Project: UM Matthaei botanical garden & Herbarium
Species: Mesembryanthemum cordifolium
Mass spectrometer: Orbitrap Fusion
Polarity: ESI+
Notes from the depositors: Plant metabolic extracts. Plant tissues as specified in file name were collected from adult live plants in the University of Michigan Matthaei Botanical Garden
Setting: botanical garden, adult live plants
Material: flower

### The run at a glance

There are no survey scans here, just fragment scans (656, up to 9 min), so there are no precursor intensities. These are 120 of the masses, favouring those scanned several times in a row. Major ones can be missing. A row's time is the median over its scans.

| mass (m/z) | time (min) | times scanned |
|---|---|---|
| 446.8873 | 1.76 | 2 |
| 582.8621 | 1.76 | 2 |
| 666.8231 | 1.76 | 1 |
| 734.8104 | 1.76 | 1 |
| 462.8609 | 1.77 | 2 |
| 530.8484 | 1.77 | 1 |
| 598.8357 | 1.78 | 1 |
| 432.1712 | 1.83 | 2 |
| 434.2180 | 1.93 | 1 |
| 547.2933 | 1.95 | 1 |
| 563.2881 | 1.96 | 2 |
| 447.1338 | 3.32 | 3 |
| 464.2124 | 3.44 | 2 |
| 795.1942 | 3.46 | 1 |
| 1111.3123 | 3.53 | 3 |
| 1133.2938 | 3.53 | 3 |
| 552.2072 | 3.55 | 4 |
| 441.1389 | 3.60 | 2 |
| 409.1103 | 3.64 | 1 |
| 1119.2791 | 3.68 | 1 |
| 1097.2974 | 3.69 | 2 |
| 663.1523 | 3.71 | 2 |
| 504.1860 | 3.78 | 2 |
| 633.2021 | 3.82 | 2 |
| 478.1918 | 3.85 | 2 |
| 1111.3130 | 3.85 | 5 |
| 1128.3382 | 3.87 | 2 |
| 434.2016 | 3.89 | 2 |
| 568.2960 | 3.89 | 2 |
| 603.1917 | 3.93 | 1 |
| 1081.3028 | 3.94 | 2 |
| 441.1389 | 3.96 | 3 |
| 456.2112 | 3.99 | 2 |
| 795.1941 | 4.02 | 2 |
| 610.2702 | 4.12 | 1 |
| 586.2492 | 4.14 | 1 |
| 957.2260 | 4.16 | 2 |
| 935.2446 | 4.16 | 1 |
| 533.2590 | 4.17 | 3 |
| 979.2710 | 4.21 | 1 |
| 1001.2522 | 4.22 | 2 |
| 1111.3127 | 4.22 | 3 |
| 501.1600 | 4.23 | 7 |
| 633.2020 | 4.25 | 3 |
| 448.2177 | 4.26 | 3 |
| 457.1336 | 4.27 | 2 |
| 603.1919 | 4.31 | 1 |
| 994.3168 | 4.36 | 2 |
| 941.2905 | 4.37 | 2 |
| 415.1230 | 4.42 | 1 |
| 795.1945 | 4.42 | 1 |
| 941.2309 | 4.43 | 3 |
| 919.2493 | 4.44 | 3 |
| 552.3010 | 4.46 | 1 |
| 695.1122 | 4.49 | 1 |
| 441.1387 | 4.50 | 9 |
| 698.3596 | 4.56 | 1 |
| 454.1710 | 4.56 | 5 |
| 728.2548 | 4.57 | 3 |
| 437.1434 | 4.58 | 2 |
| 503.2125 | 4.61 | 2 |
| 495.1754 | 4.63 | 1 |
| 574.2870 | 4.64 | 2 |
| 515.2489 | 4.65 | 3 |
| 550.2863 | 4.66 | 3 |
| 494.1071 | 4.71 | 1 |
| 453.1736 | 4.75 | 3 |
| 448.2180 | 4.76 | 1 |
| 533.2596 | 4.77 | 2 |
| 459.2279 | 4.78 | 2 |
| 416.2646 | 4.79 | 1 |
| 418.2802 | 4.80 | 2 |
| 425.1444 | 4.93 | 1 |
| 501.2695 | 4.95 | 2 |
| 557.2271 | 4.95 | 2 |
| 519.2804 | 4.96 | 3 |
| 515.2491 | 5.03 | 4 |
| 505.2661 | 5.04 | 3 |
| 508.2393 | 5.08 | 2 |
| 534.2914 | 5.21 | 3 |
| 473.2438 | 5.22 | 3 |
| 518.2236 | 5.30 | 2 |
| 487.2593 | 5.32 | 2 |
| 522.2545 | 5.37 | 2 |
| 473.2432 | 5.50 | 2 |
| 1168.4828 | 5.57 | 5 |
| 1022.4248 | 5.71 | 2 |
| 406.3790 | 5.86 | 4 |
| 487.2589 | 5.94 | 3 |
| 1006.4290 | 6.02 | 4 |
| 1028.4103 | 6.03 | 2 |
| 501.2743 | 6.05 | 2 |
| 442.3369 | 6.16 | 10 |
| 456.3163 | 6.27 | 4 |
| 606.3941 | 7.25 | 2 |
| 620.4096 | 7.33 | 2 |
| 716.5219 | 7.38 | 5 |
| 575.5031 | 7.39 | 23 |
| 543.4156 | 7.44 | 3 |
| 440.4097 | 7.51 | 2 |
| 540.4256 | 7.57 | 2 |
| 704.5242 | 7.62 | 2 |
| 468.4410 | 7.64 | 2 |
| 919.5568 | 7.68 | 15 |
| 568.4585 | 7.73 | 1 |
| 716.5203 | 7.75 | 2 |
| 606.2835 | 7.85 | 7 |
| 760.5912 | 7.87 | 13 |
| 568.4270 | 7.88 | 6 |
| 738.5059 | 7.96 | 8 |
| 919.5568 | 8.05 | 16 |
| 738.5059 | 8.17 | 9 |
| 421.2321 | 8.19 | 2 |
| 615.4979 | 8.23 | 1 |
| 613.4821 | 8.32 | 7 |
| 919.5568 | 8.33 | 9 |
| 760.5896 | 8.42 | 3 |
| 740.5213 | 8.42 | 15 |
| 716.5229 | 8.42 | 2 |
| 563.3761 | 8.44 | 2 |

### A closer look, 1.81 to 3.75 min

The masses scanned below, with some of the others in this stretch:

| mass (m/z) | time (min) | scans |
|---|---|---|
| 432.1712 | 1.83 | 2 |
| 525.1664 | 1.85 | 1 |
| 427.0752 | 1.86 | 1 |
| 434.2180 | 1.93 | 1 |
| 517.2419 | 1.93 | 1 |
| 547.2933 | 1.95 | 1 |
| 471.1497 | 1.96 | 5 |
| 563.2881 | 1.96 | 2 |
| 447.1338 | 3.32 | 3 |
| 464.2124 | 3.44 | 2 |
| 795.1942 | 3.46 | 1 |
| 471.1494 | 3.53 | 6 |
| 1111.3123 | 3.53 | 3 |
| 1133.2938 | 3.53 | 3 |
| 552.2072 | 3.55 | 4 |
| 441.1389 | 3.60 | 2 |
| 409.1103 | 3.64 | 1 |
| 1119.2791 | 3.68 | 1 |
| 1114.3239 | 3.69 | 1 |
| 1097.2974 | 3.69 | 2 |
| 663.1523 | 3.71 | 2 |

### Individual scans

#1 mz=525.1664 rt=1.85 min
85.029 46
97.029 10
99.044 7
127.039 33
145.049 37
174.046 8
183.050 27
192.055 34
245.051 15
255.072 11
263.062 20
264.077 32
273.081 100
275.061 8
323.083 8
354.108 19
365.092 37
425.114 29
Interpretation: By mass alone: 99.044 C5H7O2+, 97.029 C5H5O2+, 85.029 C4H5O2+. No confident formula. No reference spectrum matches.

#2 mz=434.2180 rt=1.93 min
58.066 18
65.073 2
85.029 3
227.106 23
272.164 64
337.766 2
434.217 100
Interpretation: Tentative composition C23H32NO7+. Estimated probability 0.82.
Peak formulas, by exact mass:
58.066: C3H8N+
85.029: C4H5O2+
227.106: C15H15O2+
272.164: C17H22NO2+
434.217: C23H32NO7+ (precursor)

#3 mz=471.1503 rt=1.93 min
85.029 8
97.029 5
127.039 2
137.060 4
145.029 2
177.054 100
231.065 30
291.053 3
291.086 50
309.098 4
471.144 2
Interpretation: Composition C21H27O12+; not identified further. Estimated probability 0.93.
Peak formulas, by exact mass:
85.029: C4H5O2+
97.029: C5H5O2+
177.054: C10H9O3+
231.065: C13H11O4+
291.086: C15H15O6+

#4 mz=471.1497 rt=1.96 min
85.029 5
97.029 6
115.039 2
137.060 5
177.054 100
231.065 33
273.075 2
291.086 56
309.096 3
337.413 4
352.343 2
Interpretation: Composition C21H27O12+; not identified further. Estimated probability 0.93.
Peak formulas, by exact mass:
85.029: C4H5O2+
97.029: C5H5O2+
137.060: C8H9O2+
177.054: C10H9O3+
231.065: C13H11O4+
291.086: C15H15O6+

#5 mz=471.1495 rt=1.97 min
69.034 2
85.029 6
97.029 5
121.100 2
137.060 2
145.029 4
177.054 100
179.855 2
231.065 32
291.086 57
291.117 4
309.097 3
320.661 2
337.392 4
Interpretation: Composition C21H27O12+; not identified further. Estimated probability 0.93.
Peak formulas, by exact mass:
85.029: C4H5O2+
97.029: C5H5O2+
177.054: C10H9O3+
231.065: C13H11O4+
291.086: C15H15O6+

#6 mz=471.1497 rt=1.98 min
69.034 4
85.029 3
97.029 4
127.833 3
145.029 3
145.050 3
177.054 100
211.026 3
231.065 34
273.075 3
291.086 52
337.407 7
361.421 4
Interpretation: Composition C21H27O12+; not identified further. Estimated probability 0.93.
Peak formulas, by exact mass:
177.054: C10H9O3+
231.065: C13H11O4+
291.086: C15H15O6+

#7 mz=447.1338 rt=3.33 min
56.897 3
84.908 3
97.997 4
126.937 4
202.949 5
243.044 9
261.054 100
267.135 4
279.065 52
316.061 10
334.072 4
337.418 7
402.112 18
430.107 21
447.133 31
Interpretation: Mass differences fit NH3 to 430.107, CH3NO to 402.112. Tentative formulas, best first: C23H24N2NaO4S+ 0.13; C19H28ClN2O6S+ 0.11. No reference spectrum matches.

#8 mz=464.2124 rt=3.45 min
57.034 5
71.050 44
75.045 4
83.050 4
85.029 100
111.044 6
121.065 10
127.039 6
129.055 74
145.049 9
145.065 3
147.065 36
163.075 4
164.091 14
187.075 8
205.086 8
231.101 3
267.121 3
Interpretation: Ion C20H34NO11+, likely [M+NH4]+ of C20H30O11; structure open. Estimated probability 1.00. Likely class: Organooxygen compounds.
Candidates for C20H30O11 [M+NH4]+, with the chance of each:
crosatoside B, CC1OC(OC2C(OCCc3ccc(O)cc3)OC(CO)C(O)C2O)C(O)C(O)C1O: 8%
CC1OC(OCC2OC(Oc3ccc(CCO)cc3)C(O)C(O)C2O)C(O)C(O)C1O: 7%
CC1OC(OCC2OC(OCCc3ccc(O)cc3)C(O)C(O)C2O)C(O)C(O)C1O: 5%
none of these: 80%
Peak formulas, by exact mass:
57.034: C3H5O+
71.050: C4H7O+
85.029: C4H5O2+
111.044: C6H7O2+
121.065: C8H9O+
127.039: C6H7O3+
129.055: C6H9O3+
145.049: C6H9O4+
147.065: C6H11O4+
164.091: C6H14NO4+
187.075: C12H11O2+
205.086: C12H13O3+

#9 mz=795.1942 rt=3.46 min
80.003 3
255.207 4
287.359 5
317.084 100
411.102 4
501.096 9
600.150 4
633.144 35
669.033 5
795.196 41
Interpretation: Ion C33H40NaO21+, likely [M+Na]+ of C33H40O21; structure open. Estimated probability 0.71. Likely class: Flavonoids.
Peak formulas, by exact mass:
317.084: C11H18NaO9+
501.096: C13H25O20+
633.144: C27H30NaO16+
795.196: C33H40NaO21+ (precursor)

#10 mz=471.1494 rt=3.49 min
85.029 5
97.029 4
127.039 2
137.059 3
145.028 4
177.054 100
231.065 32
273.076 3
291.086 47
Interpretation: Composition C21H27O12+; not identified further. Estimated probability 0.93.
Peak formulas, by exact mass:
85.029: C4H5O2+
97.029: C5H5O2+
177.054: C10H9O3+
231.065: C13H11O4+
291.086: C15H15O6+

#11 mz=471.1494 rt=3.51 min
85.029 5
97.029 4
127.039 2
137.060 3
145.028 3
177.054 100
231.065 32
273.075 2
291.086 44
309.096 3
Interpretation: Composition C21H27O12+; not identified further. Estimated probability 0.93.
Peak formulas, by exact mass:
85.029: C4H5O2+
97.029: C5H5O2+
177.054: C10H9O3+
231.065: C13H11O4+
291.086: C15H15O6+

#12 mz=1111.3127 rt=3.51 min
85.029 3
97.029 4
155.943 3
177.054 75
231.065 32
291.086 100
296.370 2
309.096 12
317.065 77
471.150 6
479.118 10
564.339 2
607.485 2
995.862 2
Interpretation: Tentatively COc1cc(C=CC(=O)OCC2OC(Oc3c(-c4ccc(OC5OC(CO)C(O)C(O)C5O)cc4)oc4cc(OC5OC(CO)C(OC6OC(CO)C(O)C(O)C6O)C(O)C5O)cc(O)c4c3=O)C(O)C(O)C2O)ccc1O or a related isomer (C49H58O29, [M+H]+). Estimated probability 0.53. Likely class: Flavonoids.
Peak formulas, by exact mass:
177.054: C10H9O3+
231.065: C13H11O4+
291.086: C15H15O6+
309.096: C15H17O7+
317.065: C16H13O7+
471.150: C21H27O12+
479.118: C22H23O12+

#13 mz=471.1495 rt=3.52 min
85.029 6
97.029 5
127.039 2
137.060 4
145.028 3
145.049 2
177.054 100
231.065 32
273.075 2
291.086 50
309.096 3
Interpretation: Composition C21H27O12+; not identified further. Estimated probability 0.93.
Peak formulas, by exact mass:
85.029: C4H5O2+
97.029: C5H5O2+
137.060: C8H9O2+
177.054: C10H9O3+
231.065: C13H11O4+
291.086: C15H15O6+

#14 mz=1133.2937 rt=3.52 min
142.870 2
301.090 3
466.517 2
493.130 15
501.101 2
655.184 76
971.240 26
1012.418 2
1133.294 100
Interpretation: Comes out with scan 12, and together they fit one molecule, C49H58O29, as [M+H]+ there and [M+Na]+ here. Going by this scan only: Tentatively COc1cc(C=CC(=O)OC2C(OC3C(Oc4c(-c5ccc(O)cc5)oc5cc(OC6OC(CO)C(OC7OC(CO)C(O)C(O)C7O)C(O)C6O)cc(O)c5c4=O)OC(CO)C(O)C3O)OC(CO)C(O)C2O)ccc1O or a related isomer (C49H58O29, [M+Na]+). This scan alone may not settle the call. Estimated probability 0.67.
Peak formulas, by exact mass:
971.240: C43H48NaO24+
1133.294: C49H58NaO29+ (precursor)

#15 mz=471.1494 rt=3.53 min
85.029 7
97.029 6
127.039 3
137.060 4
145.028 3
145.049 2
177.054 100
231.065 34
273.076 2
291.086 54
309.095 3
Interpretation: Composition C21H27O12+; not identified further. Estimated probability 0.93.
Peak formulas, by exact mass:
85.029: C4H5O2+
97.029: C5H5O2+
137.060: C8H9O2+
177.054: C10H9O3+
231.065: C13H11O4+
291.086: C15H15O6+

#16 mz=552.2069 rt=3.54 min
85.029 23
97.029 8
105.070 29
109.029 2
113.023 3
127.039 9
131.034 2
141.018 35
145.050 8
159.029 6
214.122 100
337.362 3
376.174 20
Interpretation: Ion C26H34NO12+, likely [M+H]+ of C26H33NO12; structure open. Estimated probability 0.95. Likely class: Organooxygen compounds.
Peak formulas, by exact mass:
85.029: C4H5O2+
97.029: C5H5O2+
105.070: C8H9+
127.039: C6H7O3+
141.018: C6H5O4+
145.050: C6H9O4+
159.029: C6H7O5+
214.122: C14H16NO+

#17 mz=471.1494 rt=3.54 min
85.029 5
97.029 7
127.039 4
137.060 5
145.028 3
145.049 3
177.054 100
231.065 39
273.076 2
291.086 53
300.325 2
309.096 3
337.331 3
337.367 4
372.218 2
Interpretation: Composition C21H27O12+; not identified further. Estimated probability 0.93.
Peak formulas, by exact mass:
85.029: C4H5O2+
97.029: C5H5O2+
137.060: C8H9O2+
177.054: C10H9O3+
231.065: C13H11O4+
291.086: C15H15O6+

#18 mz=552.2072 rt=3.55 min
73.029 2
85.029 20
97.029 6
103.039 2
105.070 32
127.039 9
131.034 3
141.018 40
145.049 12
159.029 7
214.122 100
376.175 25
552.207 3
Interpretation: Ion C26H34NO12+, likely [M+H]+ of C26H33NO12; structure open. Estimated probability 0.95. Likely class: Organooxygen compounds.
Peak formulas, by exact mass:
85.029: C4H5O2+
97.029: C5H5O2+
105.070: C8H9+
127.039: C6H7O3+
141.018: C6H5O4+
145.049: C6H9O4+
159.029: C6H7O5+
214.122: C14H16NO+
376.175: C20H26NO6+
552.207: C26H34NO12+ (precursor)

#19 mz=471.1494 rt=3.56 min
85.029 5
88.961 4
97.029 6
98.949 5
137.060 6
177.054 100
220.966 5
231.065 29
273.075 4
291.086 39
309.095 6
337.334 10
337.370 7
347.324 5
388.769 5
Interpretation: Composition C21H27O12+; not identified further. Estimated probability 0.93.
Peak formulas, by exact mass:
85.029: C4H5O2+
97.029: C5H5O2+
137.060: C8H9O2+
177.054: C10H9O3+
231.065: C13H11O4+
273.075: C15H13O5+
291.086: C15H15O6+

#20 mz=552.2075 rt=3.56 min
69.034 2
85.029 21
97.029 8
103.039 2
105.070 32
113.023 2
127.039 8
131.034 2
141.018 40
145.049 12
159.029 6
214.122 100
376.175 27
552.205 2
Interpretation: Ion C26H34NO12+, likely [M+H]+ of C26H33NO12; structure open. Estimated probability 0.95. Likely class: Organooxygen compounds.
Peak formulas, by exact mass:
85.029: C4H5O2+
97.029: C5H5O2+
105.070: C8H9+
127.039: C6H7O3+
141.018: C6H5O4+
145.049: C6H9O4+
159.029: C6H7O5+
214.122: C14H16NO+
376.175: C20H26NO6+
552.205: C26H34NO12+ (precursor)

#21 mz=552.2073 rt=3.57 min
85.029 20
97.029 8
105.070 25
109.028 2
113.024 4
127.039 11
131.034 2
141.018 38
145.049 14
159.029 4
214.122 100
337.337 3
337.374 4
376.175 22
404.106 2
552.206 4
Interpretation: Ion C26H34NO12+, likely [M+H]+ of C26H33NO12; structure open. Estimated probability 0.95. Likely class: Organooxygen compounds.
Peak formulas, by exact mass:
85.029: C4H5O2+
97.029: C5H5O2+
105.070: C8H9+
127.039: C6H7O3+
141.018: C6H5O4+
145.049: C6H9O4+
159.029: C6H7O5+
214.122: C14H16NO+
376.175: C20H26NO6+
552.206: C26H34NO12+ (precursor)

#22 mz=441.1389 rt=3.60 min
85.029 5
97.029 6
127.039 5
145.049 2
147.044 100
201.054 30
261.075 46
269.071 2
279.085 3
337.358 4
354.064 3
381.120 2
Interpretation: Tentative composition C20H25O11+. Estimated probability 0.83.
Peak formulas, by exact mass:
85.029: C4H5O2+
97.029: C5H5O2+
127.039: C6H7O3+
147.044: C9H7O2+
201.054: C12H9O3+
261.075: C14H13O5+

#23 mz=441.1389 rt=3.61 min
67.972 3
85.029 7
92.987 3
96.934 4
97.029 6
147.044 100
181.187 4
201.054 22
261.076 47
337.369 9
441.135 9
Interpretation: Tentative composition C20H25O11+. Estimated probability 0.83.
Peak formulas, by exact mass:
85.029: C4H5O2+
97.029: C5H5O2+
147.044: C9H7O2+
261.076: C14H13O5+
441.135: C20H25O11+ (precursor)

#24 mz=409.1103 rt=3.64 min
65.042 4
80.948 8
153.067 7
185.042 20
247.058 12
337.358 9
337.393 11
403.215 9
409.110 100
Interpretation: Tentative composition C17H22NaO10+.

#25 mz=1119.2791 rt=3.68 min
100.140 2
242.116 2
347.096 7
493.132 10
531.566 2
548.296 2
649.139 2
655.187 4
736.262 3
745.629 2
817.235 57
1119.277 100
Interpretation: Ion C48H56NaO29+, likely [M+Na]+ of C48H56O29; structure open. Estimated probability 0.82.
Candidates for C48H56O29 [M+Na]+, with the chance of each:
CC1OC(OCC2OC(Oc3c(-c4ccc(O)c(O)c4)oc4cc(O)cc(O)c4c3=O)C(OC3OC(CO)C(O)C(O)C3OC3OC(COC(=O)C=Cc4ccc(O)c(O)c4)C(O)C(O)C3O)C(O)C2O)C(O)C(O)C1O: 46%
O=C(C=Cc1ccc(O)cc1)OCC1OC(OC2C(OC3C(Oc4c(-c5ccc(O)c(O)c5)oc5cc(OC6OC(CO)C(O)C(O)C6O)cc(O)c5c4=O)OC(CO)C(O)C3O)OC(CO)C(O)C2O)C(O)C(O)C1O: 11%
O=C(C=Cc1ccc(O)c(O)c1)OC1C(OC2C(Oc3c(-c4ccc(O)cc4)oc4cc(OC5OC(CO)C(OC6OC(CO)C(O)C(O)C6O)C(O)C5O)cc(O)c4c3=O)OC(CO)C(O)C2O)OC(CO)C(O)C1O: 3%
none of these: 40%
Peak formulas, by exact mass:
347.096: C12H20NaO10+
1119.277: C48H56NaO29+ (precursor)

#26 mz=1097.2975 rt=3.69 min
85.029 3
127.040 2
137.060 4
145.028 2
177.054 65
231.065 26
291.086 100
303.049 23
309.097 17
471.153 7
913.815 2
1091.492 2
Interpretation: Comes out with scan 25, and the two masses fit one molecule, C48H56O29, as [M+Na]+ there and [M+H]+ here. So this ion is probably C48H57O29+.
Peak formulas, by exact mass:
137.060: C8H9O2+
177.054: C10H9O3+
231.065: C13H11O4+
291.086: C15H15O6+
303.049: C15H11O7+
309.097: C15H17O7+
471.153: C21H27O12+

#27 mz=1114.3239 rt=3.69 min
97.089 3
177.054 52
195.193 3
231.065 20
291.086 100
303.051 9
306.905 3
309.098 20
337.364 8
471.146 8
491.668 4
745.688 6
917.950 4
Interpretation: Elutes with scan 25, and together they fit one molecule, C48H56O29, as [M+Na]+ there and [M+NH4]+ here. The ion is then C48H60NO29+.
Candidates for C48H56O29 [M+NH4]+, with the chance of each:
O=C(C=Cc1ccc(O)cc1)OCC1OC(OC2C(OC3C(Oc4c(-c5ccc(O)c(O)c5)oc5cc(OC6OC(CO)C(O)C(O)C6O)cc(O)c5c4=O)OC(CO)C(O)C3O)OC(CO)C(O)C2O)C(O)C(O)C1O: 11%
none of these: 89%
Peak formulas, by exact mass:
177.054: C10H9O3+
231.065: C13H11O4+
291.086: C15H15O6+
303.051: C15H11O7+
309.098: C15H17O7+
471.146: C28H23O7+

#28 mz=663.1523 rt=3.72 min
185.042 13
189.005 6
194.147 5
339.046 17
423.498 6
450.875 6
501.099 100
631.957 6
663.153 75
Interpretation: Ion C28H32NaO17+, likely [M+Na]+ of C28H32O17; structure open. Estimated probability 0.98. Likely class: Flavonoids.
Candidates for C28H32O17 [M+Na]+, with the chance of each:
Isorhamnetin-3,7-di-O-glucoside, COc1cc(-c2oc3cc(OC4OC(CO)C(O)C(O)C4O)cc(O)c3c(=O)c2OC2OC(CO)C(O)C(O)C2O)ccc1O: 18%
COc1cc(-c2oc3cc(O)cc(O)c3c(=O)c2OC2OC(CO)C(O)C(O)C2O)ccc1OC1OC(CO)C(O)C(O)C1O: 10%
none of these: 72%
Peak formulas, by exact mass:
185.042: C6H10NaO5+
339.046: C16H12NaO7+
501.099: C22H22NaO12+
663.153: C28H32NaO17+ (precursor)

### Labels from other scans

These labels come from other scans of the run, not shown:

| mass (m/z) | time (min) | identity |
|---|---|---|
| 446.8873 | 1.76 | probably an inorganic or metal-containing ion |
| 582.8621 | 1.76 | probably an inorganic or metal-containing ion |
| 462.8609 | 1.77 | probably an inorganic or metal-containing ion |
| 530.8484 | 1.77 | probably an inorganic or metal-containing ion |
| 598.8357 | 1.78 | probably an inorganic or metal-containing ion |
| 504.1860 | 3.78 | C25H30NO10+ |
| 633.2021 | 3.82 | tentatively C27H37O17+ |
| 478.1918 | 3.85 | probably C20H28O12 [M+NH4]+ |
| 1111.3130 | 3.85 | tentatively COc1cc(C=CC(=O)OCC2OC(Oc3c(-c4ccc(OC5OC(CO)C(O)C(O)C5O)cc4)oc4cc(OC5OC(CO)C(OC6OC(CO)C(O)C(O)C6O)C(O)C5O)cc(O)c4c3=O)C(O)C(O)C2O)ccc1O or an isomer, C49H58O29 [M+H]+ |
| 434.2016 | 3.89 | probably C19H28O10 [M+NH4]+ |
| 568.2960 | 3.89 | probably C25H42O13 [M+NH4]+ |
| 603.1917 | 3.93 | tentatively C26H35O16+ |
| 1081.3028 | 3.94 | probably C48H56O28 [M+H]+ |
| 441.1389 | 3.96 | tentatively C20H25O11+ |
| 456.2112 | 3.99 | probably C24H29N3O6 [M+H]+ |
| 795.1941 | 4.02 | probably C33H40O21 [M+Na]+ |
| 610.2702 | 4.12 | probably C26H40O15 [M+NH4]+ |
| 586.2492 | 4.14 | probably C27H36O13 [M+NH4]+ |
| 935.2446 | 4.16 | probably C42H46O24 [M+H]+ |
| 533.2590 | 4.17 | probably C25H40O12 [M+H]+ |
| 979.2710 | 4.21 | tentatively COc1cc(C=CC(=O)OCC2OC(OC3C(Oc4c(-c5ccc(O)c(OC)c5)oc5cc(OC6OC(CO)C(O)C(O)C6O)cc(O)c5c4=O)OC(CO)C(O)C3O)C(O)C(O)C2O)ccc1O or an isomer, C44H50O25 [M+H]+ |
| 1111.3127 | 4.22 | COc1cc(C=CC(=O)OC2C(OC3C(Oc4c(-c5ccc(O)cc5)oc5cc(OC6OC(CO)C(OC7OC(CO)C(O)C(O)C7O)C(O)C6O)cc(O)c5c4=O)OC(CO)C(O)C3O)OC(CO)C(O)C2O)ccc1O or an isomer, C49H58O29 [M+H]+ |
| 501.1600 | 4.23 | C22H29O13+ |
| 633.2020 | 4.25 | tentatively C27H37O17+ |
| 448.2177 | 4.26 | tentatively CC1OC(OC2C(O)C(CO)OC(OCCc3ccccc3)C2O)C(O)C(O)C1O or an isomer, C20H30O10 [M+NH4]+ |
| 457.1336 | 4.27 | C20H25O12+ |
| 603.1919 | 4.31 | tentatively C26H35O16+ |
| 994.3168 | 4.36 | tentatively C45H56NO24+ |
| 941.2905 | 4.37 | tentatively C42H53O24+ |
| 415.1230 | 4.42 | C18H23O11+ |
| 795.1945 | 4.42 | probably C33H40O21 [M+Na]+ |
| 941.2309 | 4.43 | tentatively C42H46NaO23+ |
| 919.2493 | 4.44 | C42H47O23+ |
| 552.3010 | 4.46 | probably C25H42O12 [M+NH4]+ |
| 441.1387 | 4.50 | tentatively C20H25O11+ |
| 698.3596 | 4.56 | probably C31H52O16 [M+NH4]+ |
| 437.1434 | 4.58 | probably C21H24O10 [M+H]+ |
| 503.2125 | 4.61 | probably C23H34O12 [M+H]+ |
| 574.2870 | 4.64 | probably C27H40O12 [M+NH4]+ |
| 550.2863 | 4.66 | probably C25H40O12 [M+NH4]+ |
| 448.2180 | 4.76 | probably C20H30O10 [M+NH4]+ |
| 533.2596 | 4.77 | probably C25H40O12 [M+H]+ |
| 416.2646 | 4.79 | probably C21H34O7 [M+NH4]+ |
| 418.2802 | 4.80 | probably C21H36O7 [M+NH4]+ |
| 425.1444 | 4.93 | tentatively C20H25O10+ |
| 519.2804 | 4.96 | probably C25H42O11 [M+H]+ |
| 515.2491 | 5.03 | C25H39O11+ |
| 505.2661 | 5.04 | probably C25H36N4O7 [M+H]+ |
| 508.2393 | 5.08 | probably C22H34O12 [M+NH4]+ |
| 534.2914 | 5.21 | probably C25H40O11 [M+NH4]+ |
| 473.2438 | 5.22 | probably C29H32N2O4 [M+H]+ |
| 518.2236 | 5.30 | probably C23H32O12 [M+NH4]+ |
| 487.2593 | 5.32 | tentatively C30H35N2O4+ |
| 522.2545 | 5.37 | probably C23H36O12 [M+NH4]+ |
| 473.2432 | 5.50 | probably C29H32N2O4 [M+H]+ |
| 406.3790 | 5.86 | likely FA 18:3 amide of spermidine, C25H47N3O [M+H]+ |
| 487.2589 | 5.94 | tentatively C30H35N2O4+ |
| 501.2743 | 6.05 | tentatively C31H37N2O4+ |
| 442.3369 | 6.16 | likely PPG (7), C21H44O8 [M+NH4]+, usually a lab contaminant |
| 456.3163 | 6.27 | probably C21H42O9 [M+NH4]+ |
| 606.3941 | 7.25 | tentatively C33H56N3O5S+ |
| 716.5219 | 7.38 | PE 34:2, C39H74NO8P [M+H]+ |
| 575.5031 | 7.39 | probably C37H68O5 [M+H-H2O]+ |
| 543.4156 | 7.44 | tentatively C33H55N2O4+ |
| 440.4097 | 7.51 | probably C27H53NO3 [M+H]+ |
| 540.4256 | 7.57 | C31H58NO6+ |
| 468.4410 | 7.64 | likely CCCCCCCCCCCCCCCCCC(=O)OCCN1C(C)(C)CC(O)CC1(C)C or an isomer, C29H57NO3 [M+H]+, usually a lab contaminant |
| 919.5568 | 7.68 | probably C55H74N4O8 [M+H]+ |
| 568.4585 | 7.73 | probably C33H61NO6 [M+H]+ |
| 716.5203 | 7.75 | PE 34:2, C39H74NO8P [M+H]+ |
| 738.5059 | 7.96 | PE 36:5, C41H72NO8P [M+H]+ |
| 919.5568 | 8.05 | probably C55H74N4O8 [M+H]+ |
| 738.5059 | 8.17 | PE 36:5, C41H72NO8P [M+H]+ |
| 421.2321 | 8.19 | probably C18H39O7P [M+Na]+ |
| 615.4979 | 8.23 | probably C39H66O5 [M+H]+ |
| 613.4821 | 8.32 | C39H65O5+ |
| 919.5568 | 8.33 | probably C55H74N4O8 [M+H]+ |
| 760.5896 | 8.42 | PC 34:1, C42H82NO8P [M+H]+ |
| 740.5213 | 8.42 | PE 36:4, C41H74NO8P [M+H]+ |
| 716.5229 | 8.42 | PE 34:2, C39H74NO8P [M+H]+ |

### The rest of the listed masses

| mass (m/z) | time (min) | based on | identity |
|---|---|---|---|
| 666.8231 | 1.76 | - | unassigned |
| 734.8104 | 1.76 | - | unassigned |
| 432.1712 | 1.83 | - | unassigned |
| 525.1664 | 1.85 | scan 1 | unassigned |
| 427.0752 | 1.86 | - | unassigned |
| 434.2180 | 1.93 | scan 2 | tentatively C23H32NO7+ |
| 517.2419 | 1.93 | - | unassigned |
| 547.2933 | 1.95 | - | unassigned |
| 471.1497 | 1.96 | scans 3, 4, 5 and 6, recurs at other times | C21H27O12+ (perhaps background, or a peak's tail) |
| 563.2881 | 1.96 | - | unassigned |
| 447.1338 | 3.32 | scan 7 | unassigned |
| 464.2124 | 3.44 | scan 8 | probably C20H30O11 [M+NH4]+ |
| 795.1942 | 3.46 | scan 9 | probably C33H40O21 [M+Na]+ |
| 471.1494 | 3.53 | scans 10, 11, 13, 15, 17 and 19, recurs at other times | C21H27O12+ (perhaps background, or a peak's tail) |
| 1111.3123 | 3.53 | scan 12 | tentatively COc1cc(C=CC(=O)OCC2OC(Oc3c(-c4ccc(OC5OC(CO)C(O)C(O)C5O)cc4)oc4cc(OC5OC(CO)C(OC6OC(CO)C(O)C(O)C6O)C(O)C5O)cc(O)c4c3=O)C(O)C(O)C2O)ccc1O or an isomer, C49H58O29 [M+H]+ |
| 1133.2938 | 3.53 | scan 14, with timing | tentatively COc1cc(C=CC(=O)OC2C(OC3C(Oc4c(-c5ccc(O)cc5)oc5cc(OC6OC(CO)C(OC7OC(CO)C(O)C(O)C7O)C(O)C6O)cc(O)c5c4=O)OC(CO)C(O)C3O)OC(CO)C(O)C2O)ccc1O or an isomer, C49H58O29 [M+Na]+, though it may just be [M+Na]+ of the molecule that gives 1111.3123 (C49H58O29) |
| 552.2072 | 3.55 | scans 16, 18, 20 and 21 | probably C26H33NO12 [M+H]+ |
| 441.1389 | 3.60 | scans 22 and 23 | tentatively C20H25O11+ |
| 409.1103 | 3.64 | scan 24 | tentatively C17H22NaO10+ |
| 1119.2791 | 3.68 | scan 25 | probably C48H56O29 [M+Na]+ |
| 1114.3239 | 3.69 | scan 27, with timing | probably [M+NH4]+ of the molecule that gives 1119.2791 (C48H56O29) |
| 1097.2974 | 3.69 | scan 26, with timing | probably [M+H]+ of the molecule that gives 1119.2791 (C48H56O29) |
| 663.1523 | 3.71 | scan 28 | probably C28H32O17 [M+Na]+ |
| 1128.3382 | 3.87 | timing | probably [M+NH4]+ of the molecule that gives 1111.3130 (C49H58O29) |
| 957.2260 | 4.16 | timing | probably [M+Na]+ of the molecule that gives 935.2446 (C42H46O24) |
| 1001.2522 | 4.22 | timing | probably [M+Na]+ of the molecule that gives 979.2710 (C44H50O25) |
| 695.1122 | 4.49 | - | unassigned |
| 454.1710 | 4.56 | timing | probably [M+NH4]+ of the molecule that gives 437.1434 (C21H24O10) |
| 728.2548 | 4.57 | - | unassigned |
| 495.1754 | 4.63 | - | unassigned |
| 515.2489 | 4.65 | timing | probably [M+H-H2O]+ of the molecule that gives 550.2863 (C25H40O12) |
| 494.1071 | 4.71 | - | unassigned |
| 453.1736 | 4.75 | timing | probably [M+Na]+ of the molecule that gives 448.2180 (C20H30O10) |
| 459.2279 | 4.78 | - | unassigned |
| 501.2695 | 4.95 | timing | probably [M+H-H2O]+ of the molecule that gives 519.2804 (C25H42O11) |
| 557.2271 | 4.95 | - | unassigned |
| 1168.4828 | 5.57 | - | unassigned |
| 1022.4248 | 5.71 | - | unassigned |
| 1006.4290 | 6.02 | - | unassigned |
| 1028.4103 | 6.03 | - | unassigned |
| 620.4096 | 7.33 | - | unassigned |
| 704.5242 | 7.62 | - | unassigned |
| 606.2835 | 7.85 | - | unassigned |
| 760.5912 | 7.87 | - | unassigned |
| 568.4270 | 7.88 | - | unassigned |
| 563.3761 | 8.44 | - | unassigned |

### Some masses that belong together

- At 3.68 min, 3 masses probably come from one molecule, C48H56O29: 1119.2791 [M+Na]+, 1097.2974 [M+H]+ and 1114.3239 [M+NH4]+.
- At 3.85 min, 2 masses probably come from one molecule, tentatively COc1cc(C=CC(=O)OCC2OC(Oc3c(-c4ccc(OC5OC(CO)C(O)C(O)C5O)cc4)oc4cc(OC5OC(CO)C(OC6OC(CO)C(O)C(O)C6O)C(O)C5O)cc(O)c4c3=O)C(O)C(O)C2O)ccc1O or an isomer (C49H58O29): 1111.3130 [M+H]+ and 1128.3382 [M+NH4]+.
- At 4.16 min, 2 masses probably come from one molecule, C42H46O24: 935.2446 [M+H]+ and 957.2260 [M+Na]+.
- At 4.21 min, 2 masses probably come from one molecule, tentatively COc1cc(C=CC(=O)OCC2OC(OC3C(Oc4c(-c5ccc(O)c(OC)c5)oc5cc(OC6OC(CO)C(O)C(O)C6O)cc(O)c5c4=O)OC(CO)C(O)C3O)C(O)C(O)C2O)ccc1O or an isomer (C44H50O25): 979.2710 [M+H]+ and 1001.2522 [M+Na]+.
- At 4.58 min, 2 masses probably come from one molecule, C21H24O10: 437.1434 [M+H]+ and 454.1710 [M+NH4]+.
- At 4.66 min, 2 masses probably come from one molecule, C25H40O12: 550.2863 [M+NH4]+ and 515.2489 [M+H-H2O]+.
- At 4.76 min, 2 masses probably come from one molecule, C20H30O10: 448.2180 [M+NH4]+ and 453.1736 [M+Na]+.
- At 4.96 min, 2 masses probably come from one molecule, C25H42O11: 519.2804 [M+H]+ and 501.2695 [M+H-H2O]+.